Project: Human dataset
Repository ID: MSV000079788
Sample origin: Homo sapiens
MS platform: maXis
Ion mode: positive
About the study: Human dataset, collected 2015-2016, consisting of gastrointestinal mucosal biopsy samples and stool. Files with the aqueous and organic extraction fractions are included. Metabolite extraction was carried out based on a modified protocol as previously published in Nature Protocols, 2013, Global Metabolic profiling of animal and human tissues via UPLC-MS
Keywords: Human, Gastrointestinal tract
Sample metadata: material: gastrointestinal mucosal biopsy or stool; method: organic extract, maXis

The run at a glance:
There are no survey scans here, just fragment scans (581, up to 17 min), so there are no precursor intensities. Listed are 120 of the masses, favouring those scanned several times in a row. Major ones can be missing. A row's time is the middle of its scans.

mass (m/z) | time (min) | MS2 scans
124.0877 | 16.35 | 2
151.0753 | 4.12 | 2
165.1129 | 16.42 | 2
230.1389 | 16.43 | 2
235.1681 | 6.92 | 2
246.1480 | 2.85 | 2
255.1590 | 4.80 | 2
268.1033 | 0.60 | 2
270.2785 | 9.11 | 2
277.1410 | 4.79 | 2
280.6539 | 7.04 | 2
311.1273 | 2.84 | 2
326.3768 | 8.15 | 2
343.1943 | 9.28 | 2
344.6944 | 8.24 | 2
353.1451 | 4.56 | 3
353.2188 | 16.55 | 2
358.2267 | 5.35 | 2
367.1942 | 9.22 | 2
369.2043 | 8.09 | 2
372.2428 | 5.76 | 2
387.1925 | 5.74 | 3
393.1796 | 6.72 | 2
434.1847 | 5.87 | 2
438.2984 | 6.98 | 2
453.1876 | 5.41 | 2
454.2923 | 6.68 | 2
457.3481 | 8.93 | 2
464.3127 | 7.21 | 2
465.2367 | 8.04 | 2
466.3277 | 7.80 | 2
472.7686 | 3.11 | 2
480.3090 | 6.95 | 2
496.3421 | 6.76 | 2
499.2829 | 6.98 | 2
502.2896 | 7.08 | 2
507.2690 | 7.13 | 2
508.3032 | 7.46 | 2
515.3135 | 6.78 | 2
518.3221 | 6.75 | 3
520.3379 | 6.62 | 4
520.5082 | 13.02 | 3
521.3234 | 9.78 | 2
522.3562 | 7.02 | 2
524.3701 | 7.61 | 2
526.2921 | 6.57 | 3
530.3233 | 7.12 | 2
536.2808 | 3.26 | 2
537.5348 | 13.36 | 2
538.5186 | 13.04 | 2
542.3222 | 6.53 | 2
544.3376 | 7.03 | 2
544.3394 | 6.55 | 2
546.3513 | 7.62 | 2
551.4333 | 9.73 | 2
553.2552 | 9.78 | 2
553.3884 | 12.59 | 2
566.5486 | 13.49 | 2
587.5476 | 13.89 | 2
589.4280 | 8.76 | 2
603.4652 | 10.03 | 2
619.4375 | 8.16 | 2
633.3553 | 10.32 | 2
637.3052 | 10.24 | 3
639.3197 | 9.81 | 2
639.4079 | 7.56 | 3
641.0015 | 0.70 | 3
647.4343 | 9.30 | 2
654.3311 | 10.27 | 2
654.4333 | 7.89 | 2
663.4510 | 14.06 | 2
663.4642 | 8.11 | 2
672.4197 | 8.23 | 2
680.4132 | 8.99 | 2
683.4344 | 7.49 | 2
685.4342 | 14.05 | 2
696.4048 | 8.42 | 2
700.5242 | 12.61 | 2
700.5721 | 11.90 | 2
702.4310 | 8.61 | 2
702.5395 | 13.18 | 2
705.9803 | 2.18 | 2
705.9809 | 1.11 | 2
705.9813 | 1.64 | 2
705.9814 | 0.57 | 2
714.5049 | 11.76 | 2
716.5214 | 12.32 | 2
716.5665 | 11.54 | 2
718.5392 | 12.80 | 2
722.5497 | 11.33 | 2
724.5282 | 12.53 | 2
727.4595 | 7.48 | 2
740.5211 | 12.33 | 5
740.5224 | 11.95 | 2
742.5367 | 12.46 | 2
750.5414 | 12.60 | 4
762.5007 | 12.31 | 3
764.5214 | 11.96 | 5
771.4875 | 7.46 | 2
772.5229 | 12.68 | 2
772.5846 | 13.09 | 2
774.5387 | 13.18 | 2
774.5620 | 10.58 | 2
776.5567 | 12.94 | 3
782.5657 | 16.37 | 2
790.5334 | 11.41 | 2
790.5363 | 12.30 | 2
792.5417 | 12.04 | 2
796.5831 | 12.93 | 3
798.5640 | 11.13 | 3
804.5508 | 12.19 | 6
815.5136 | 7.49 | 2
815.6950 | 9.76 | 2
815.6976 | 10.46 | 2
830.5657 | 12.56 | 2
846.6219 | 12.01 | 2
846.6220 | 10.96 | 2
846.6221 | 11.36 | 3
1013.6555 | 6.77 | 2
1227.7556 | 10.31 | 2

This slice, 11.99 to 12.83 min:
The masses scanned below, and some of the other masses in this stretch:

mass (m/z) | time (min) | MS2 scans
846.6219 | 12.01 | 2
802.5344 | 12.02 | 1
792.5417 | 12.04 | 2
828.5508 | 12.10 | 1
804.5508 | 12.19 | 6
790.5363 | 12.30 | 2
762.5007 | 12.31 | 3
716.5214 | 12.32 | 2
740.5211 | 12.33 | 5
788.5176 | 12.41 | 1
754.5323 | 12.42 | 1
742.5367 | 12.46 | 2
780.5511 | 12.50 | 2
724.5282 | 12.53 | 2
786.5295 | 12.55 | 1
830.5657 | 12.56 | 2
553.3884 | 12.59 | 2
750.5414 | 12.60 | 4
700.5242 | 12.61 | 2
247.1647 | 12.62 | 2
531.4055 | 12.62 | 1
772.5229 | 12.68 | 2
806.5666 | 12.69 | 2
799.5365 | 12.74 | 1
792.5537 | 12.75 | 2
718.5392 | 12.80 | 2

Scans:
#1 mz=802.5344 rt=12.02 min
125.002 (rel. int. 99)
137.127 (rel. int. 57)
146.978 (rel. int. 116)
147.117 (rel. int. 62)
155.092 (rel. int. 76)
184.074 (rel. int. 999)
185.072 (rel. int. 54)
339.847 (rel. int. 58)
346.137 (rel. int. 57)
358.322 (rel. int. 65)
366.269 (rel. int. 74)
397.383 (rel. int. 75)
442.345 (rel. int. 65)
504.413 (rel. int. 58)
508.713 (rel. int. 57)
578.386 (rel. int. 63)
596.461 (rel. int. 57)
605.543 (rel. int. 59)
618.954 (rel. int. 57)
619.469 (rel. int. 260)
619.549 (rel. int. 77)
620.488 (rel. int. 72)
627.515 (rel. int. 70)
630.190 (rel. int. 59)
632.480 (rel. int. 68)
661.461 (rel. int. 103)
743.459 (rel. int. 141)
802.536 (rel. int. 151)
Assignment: Mass differences fit C3H9N to 743.459. C46H77NO8P+; most likely C46H78NO9P as [M+H-H2O]+. No structure assigned. Confidence 0.76. Likely class: Glycerophospholipids.

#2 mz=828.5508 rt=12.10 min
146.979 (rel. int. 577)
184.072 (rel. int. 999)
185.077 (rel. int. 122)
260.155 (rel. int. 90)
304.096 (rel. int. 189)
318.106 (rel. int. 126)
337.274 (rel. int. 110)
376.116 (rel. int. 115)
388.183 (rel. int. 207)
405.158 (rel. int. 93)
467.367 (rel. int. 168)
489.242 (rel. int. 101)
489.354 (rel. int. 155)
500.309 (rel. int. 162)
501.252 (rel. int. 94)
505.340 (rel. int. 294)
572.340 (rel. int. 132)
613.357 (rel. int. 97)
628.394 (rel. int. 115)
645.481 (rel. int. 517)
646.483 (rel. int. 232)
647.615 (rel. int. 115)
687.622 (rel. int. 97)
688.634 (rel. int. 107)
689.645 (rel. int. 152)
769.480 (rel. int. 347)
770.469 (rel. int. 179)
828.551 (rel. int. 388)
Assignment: Mass differences fit C3H9N to 769.480. Tentative composition C48H79NO8P+. Confidence 0.63.

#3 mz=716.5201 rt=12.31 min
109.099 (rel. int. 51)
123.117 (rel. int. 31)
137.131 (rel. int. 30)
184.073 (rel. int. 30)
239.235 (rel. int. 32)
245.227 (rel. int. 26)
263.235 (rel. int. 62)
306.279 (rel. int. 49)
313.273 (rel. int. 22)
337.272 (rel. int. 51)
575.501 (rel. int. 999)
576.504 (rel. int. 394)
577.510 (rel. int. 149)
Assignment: PE 34:2, C39H74NO8P, [M+H]+; phosphatidylethanolamine by its class-specific fragments. Sum composition; the individual chains are not resolved.

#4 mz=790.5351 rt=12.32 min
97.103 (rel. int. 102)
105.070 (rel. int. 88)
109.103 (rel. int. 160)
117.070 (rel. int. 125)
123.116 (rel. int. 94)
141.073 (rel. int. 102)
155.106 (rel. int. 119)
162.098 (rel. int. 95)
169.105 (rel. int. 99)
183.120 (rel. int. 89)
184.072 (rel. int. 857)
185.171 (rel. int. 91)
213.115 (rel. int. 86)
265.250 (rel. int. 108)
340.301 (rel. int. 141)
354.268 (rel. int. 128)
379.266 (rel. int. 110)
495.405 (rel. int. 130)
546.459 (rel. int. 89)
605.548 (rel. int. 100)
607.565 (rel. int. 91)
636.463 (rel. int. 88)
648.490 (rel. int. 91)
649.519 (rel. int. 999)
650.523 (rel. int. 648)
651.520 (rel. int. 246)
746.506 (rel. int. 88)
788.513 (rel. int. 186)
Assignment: Composition C45H77NO8P+; not identified further. Confidence 0.97. Likely class: Glycerophospholipids.

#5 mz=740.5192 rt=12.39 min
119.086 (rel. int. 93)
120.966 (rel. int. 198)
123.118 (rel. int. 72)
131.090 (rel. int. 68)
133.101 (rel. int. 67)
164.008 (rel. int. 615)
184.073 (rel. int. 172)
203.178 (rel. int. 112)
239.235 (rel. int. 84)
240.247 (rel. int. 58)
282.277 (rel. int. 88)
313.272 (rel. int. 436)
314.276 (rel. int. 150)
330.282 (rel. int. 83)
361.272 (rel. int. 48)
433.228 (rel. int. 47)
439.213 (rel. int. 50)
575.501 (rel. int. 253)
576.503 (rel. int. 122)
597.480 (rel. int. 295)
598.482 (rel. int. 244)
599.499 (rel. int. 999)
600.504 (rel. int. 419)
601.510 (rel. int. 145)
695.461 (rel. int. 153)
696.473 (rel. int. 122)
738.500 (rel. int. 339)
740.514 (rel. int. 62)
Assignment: Mass differences fit C2H7N to 695.461, C2H8NO4P to 599.499. Tentative composition C41H75NO8P+. Confidence 0.84. Likely class: Glycerophospholipids.

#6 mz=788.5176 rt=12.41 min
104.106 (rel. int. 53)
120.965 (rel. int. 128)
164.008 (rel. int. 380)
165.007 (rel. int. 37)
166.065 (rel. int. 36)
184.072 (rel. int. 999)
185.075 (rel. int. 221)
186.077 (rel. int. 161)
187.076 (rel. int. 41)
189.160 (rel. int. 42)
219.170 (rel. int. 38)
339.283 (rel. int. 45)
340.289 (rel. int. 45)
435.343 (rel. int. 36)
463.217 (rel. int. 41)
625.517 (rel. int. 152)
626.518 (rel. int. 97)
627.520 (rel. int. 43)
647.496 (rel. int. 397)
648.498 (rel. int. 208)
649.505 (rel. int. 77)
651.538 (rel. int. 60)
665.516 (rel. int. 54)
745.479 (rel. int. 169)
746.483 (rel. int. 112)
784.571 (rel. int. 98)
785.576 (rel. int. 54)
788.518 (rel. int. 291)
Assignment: Mass differences fit C2H8NO4P to 647.496. Tentative composition C43H76NNaO8P+. This ion alone may not settle the call. Confidence 0.87.

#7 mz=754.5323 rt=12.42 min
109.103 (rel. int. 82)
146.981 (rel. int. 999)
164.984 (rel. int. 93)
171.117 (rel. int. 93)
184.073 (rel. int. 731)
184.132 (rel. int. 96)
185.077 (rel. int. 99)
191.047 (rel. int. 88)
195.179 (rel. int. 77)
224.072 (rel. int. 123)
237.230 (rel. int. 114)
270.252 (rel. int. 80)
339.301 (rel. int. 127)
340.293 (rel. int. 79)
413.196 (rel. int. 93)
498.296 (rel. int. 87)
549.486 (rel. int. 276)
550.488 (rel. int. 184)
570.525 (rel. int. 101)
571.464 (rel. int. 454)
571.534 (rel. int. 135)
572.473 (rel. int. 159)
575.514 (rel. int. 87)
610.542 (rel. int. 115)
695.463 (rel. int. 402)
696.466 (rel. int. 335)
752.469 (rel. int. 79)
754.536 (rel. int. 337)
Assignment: Mass differences fit C3H9N to 695.463. Tentative composition C42H77NO8P+. A better scan would help confirm this. Confidence 0.73.

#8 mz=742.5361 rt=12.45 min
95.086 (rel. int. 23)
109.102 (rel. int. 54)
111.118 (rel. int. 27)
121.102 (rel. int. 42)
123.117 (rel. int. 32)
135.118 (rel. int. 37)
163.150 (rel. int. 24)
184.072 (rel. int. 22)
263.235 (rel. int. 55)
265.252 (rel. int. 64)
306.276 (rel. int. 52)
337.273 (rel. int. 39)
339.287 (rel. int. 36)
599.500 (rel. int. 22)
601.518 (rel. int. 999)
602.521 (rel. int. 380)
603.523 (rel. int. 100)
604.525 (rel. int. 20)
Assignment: Fragments are those of a phosphatidylethanolamine. Mass fits PE 36:3, C41H76NO8P, as [M+H]+.

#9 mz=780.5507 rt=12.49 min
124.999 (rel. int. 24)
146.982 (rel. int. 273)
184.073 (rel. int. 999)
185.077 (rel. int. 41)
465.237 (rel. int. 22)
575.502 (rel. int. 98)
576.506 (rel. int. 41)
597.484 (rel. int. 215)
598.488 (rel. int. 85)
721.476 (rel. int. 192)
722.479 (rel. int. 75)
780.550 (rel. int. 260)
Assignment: Mass differences fit C3H9N to 721.476. Tentative composition C42H80NNaO8P+. Confidence 0.62. Likely class: Glycerophospholipids.

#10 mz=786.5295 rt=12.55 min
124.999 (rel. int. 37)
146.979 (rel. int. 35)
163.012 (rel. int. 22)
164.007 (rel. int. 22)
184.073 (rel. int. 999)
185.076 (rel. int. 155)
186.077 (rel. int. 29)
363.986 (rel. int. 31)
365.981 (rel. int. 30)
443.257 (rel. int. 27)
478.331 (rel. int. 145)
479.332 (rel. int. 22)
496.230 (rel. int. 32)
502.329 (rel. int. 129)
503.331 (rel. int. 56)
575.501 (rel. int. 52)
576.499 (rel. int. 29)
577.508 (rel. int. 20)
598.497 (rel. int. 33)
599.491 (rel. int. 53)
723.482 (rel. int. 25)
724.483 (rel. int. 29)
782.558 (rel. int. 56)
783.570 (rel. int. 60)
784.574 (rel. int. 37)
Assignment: Tentative composition C40H78NNaO10P+. This ion alone may not settle the call. Confidence 0.51.

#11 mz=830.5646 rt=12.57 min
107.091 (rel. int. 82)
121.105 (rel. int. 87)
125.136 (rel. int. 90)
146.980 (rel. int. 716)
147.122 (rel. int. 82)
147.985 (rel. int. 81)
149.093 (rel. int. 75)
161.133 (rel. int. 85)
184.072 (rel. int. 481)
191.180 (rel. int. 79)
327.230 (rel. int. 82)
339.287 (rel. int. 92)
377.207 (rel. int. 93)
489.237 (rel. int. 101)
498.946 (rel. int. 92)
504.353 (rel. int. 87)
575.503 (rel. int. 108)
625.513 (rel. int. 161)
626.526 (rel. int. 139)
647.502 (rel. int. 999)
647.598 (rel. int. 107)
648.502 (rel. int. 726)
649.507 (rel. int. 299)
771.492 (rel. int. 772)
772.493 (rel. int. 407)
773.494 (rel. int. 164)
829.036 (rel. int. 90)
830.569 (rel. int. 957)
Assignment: Mass differences fit C3H9N to 771.492. Likely the lipid PC 38:5 (C46H82NO8P, [M+Na]+). Confidence 0.89.

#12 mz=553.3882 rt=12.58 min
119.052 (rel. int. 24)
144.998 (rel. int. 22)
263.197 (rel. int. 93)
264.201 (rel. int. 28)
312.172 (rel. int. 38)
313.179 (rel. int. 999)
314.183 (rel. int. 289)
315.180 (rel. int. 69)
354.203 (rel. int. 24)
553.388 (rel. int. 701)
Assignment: Tentative composition C30H58NaO5S+. Confidence 0.71.
Possible structures for C30H58O5S [M+Na]+ (probability):
  Didodecyl 3,3'-sulphinylbispropionate, CCCCCCCCCCCCOC(=O)CC[S+]([O-])CCC(=O)OCCCCCCCCCCCC 26%
  not listed 74%

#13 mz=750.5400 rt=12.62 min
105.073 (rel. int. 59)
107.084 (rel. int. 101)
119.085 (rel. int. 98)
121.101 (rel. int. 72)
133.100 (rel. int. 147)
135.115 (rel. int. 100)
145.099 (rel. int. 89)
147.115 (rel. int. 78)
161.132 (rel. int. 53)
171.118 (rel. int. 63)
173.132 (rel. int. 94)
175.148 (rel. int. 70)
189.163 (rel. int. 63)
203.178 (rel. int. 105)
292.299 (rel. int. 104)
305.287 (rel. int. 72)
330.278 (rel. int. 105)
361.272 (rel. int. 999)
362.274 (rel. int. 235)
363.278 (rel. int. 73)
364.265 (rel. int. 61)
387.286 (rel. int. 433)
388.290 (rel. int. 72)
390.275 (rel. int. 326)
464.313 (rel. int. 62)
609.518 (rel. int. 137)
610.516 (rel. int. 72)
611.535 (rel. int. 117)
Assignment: C43H77NO7P+; most likely C43H76NO7P as [M+H]+. No structure assigned. Confidence 0.96. Likely class: Glycerophospholipids.

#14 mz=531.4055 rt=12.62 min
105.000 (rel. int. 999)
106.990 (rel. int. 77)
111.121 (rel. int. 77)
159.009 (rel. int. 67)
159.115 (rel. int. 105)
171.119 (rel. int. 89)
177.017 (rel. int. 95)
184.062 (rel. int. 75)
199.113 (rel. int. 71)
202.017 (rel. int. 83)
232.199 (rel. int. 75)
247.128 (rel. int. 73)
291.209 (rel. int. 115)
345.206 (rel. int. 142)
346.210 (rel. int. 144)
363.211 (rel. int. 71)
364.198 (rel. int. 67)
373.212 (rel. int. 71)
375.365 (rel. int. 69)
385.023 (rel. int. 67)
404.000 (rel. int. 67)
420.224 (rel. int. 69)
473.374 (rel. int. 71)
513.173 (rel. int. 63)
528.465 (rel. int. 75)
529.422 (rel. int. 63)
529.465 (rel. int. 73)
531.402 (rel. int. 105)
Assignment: Tentatively Didodecyl 3,3'-sulphinylbispropionate, CCCCCCCCCCCCOC(=O)CC[S+]([O-])CCC(=O)OCCCCCCCCCCCC or a related isomer (C30H58O5S, [M+H]+). Confidence 0.67.

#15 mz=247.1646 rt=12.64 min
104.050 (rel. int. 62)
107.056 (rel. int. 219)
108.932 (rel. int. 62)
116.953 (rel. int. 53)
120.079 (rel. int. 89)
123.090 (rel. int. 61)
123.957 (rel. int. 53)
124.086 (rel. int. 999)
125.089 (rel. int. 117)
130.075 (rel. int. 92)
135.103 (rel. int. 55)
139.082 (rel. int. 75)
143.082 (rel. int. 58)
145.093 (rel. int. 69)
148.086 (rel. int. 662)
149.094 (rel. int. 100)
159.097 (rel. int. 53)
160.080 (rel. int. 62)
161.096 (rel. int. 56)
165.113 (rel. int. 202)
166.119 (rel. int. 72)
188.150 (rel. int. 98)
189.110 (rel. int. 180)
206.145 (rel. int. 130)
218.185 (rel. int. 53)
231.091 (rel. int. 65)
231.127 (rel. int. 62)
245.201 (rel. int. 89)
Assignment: Tentative composition C12H19N6+. A better scan would help confirm this. Confidence 0.73.

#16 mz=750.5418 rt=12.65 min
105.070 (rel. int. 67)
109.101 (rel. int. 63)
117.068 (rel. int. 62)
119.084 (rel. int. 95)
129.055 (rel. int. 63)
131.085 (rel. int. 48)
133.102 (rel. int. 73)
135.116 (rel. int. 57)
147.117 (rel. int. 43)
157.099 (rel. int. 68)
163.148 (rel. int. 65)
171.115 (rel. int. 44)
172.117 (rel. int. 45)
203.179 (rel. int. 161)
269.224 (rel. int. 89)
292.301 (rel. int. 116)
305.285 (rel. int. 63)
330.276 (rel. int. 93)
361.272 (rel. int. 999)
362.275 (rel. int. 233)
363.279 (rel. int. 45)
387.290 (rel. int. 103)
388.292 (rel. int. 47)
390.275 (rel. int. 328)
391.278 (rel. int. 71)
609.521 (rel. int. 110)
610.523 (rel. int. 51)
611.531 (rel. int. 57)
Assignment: Lipid PE O-38:6 (C43H76NO7P, [M+H]+); chains and positions are not fixed. Confidence 0.94.

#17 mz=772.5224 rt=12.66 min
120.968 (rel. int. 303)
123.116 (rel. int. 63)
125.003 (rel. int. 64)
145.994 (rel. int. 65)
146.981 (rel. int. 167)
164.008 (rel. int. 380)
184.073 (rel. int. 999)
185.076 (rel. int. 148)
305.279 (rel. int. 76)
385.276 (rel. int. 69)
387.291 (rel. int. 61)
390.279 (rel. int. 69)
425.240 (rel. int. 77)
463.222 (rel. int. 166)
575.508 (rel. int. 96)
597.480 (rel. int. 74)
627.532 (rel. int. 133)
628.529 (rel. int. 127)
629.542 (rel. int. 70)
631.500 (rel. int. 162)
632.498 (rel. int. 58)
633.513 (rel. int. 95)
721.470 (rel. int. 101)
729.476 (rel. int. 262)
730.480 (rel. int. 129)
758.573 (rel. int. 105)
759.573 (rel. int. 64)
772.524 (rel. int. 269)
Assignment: Appears at about the same time as scan 16, and the two masses fit one molecule, C43H76NO7P, as [M+H]+ there and [M+Na]+ here. That would make the ion C43H76NNaO7P+.

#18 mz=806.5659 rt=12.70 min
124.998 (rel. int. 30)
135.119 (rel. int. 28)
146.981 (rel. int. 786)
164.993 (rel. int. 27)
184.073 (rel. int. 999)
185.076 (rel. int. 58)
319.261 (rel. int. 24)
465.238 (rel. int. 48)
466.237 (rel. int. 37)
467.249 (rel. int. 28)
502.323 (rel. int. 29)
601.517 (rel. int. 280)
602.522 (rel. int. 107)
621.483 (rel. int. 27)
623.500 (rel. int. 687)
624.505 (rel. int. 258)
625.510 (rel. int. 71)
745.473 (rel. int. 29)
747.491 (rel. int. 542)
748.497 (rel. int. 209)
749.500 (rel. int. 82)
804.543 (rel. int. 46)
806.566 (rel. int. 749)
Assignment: Mass differences fit C3H9N to 747.491. Tentative composition C44H82NNaO8P+. Confidence 0.74. Likely class: Glycerophospholipids.

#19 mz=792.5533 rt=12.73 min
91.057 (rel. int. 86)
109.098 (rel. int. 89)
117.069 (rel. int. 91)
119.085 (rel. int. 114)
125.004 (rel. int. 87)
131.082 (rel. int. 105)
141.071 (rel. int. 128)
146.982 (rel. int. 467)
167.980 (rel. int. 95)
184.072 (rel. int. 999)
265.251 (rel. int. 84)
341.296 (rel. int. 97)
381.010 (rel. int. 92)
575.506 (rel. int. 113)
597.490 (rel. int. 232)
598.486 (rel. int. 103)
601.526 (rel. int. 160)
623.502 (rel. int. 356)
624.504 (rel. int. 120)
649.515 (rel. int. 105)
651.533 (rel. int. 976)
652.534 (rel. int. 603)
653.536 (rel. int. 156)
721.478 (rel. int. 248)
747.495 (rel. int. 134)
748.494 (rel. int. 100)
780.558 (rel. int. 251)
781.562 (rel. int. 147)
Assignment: Composition C45H79NO8P+; not identified further. Confidence 0.91.

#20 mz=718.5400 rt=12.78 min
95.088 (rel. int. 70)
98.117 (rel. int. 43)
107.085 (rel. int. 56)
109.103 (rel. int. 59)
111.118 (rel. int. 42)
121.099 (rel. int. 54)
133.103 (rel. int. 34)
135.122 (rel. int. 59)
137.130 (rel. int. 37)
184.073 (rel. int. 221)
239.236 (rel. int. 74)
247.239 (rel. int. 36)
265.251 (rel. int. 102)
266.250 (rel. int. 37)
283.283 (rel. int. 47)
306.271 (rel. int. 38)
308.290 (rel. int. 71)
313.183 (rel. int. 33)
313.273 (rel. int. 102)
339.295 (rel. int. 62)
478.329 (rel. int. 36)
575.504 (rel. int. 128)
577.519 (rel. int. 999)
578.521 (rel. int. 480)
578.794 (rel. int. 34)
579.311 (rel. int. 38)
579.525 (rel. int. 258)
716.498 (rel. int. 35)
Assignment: Composition C39H77NO8P+; not identified further. Confidence 1.00.

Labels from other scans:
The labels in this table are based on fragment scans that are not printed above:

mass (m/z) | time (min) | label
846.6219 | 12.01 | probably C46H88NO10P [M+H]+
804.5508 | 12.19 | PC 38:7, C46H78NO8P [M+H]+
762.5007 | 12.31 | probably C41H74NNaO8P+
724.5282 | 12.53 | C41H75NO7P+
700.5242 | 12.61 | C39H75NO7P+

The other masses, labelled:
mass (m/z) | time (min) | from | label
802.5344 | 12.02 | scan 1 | probably C46H78NO9P [M+H-H2O]+
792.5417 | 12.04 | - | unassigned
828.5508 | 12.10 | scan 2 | tentatively C48H79NO8P+
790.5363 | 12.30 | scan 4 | C45H77NO8P+
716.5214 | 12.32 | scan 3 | PE 34:2, C39H74NO8P [M+H]+
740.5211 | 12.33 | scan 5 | tentatively C41H75NO8P+
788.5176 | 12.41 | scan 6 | tentatively C43H76NNaO8P+
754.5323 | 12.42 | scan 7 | tentatively C42H77NO8P+
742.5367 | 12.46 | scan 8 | PE 36:3, C41H76NO8P [M+H]+
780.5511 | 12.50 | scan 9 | tentatively C42H80NNaO8P+
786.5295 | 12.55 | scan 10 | tentatively C40H78NNaO10P+
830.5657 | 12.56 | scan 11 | likely PC 38:5, C46H82NO8P [M+Na]+
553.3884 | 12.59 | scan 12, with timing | probably [M+Na]+ of the molecule that gives 531.4055 (tentatively Didodecyl 3,3'-sulphinylbispropionate or an isomer), usually a lab contaminant
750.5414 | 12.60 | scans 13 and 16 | PE O-38:6, C43H76NO7P [M+H]+
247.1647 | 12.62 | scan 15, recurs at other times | tentatively C12H19N6+ (perhaps background, or a peak's tail)
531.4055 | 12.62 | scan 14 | tentatively Didodecyl 3,3'-sulphinylbispropionate or an isomer, C30H58O5S [M+H]+, usually a lab contaminant
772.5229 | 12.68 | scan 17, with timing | probably [M+Na]+ of the molecule that gives 750.5414 (PE O-38:6)
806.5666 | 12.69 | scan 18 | tentatively C44H82NNaO8P+
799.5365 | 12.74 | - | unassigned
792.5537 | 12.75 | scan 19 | C45H79NO8P+
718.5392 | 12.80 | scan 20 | C39H77NO8P+

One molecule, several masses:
- At 12.60 min, 2 masses probably come from one molecule, PE O-38:6 (C43H76NO7P): 750.5414 [M+H]+ and 772.5229 [M+Na]+.
- At 12.62 min, 2 masses probably come from one molecule, tentatively Didodecyl 3,3'-sulphinylbispropionate or an isomer (C30H58O5S), usually a lab contaminant: 531.4055 [M+H]+ and 553.3884 [M+Na]+.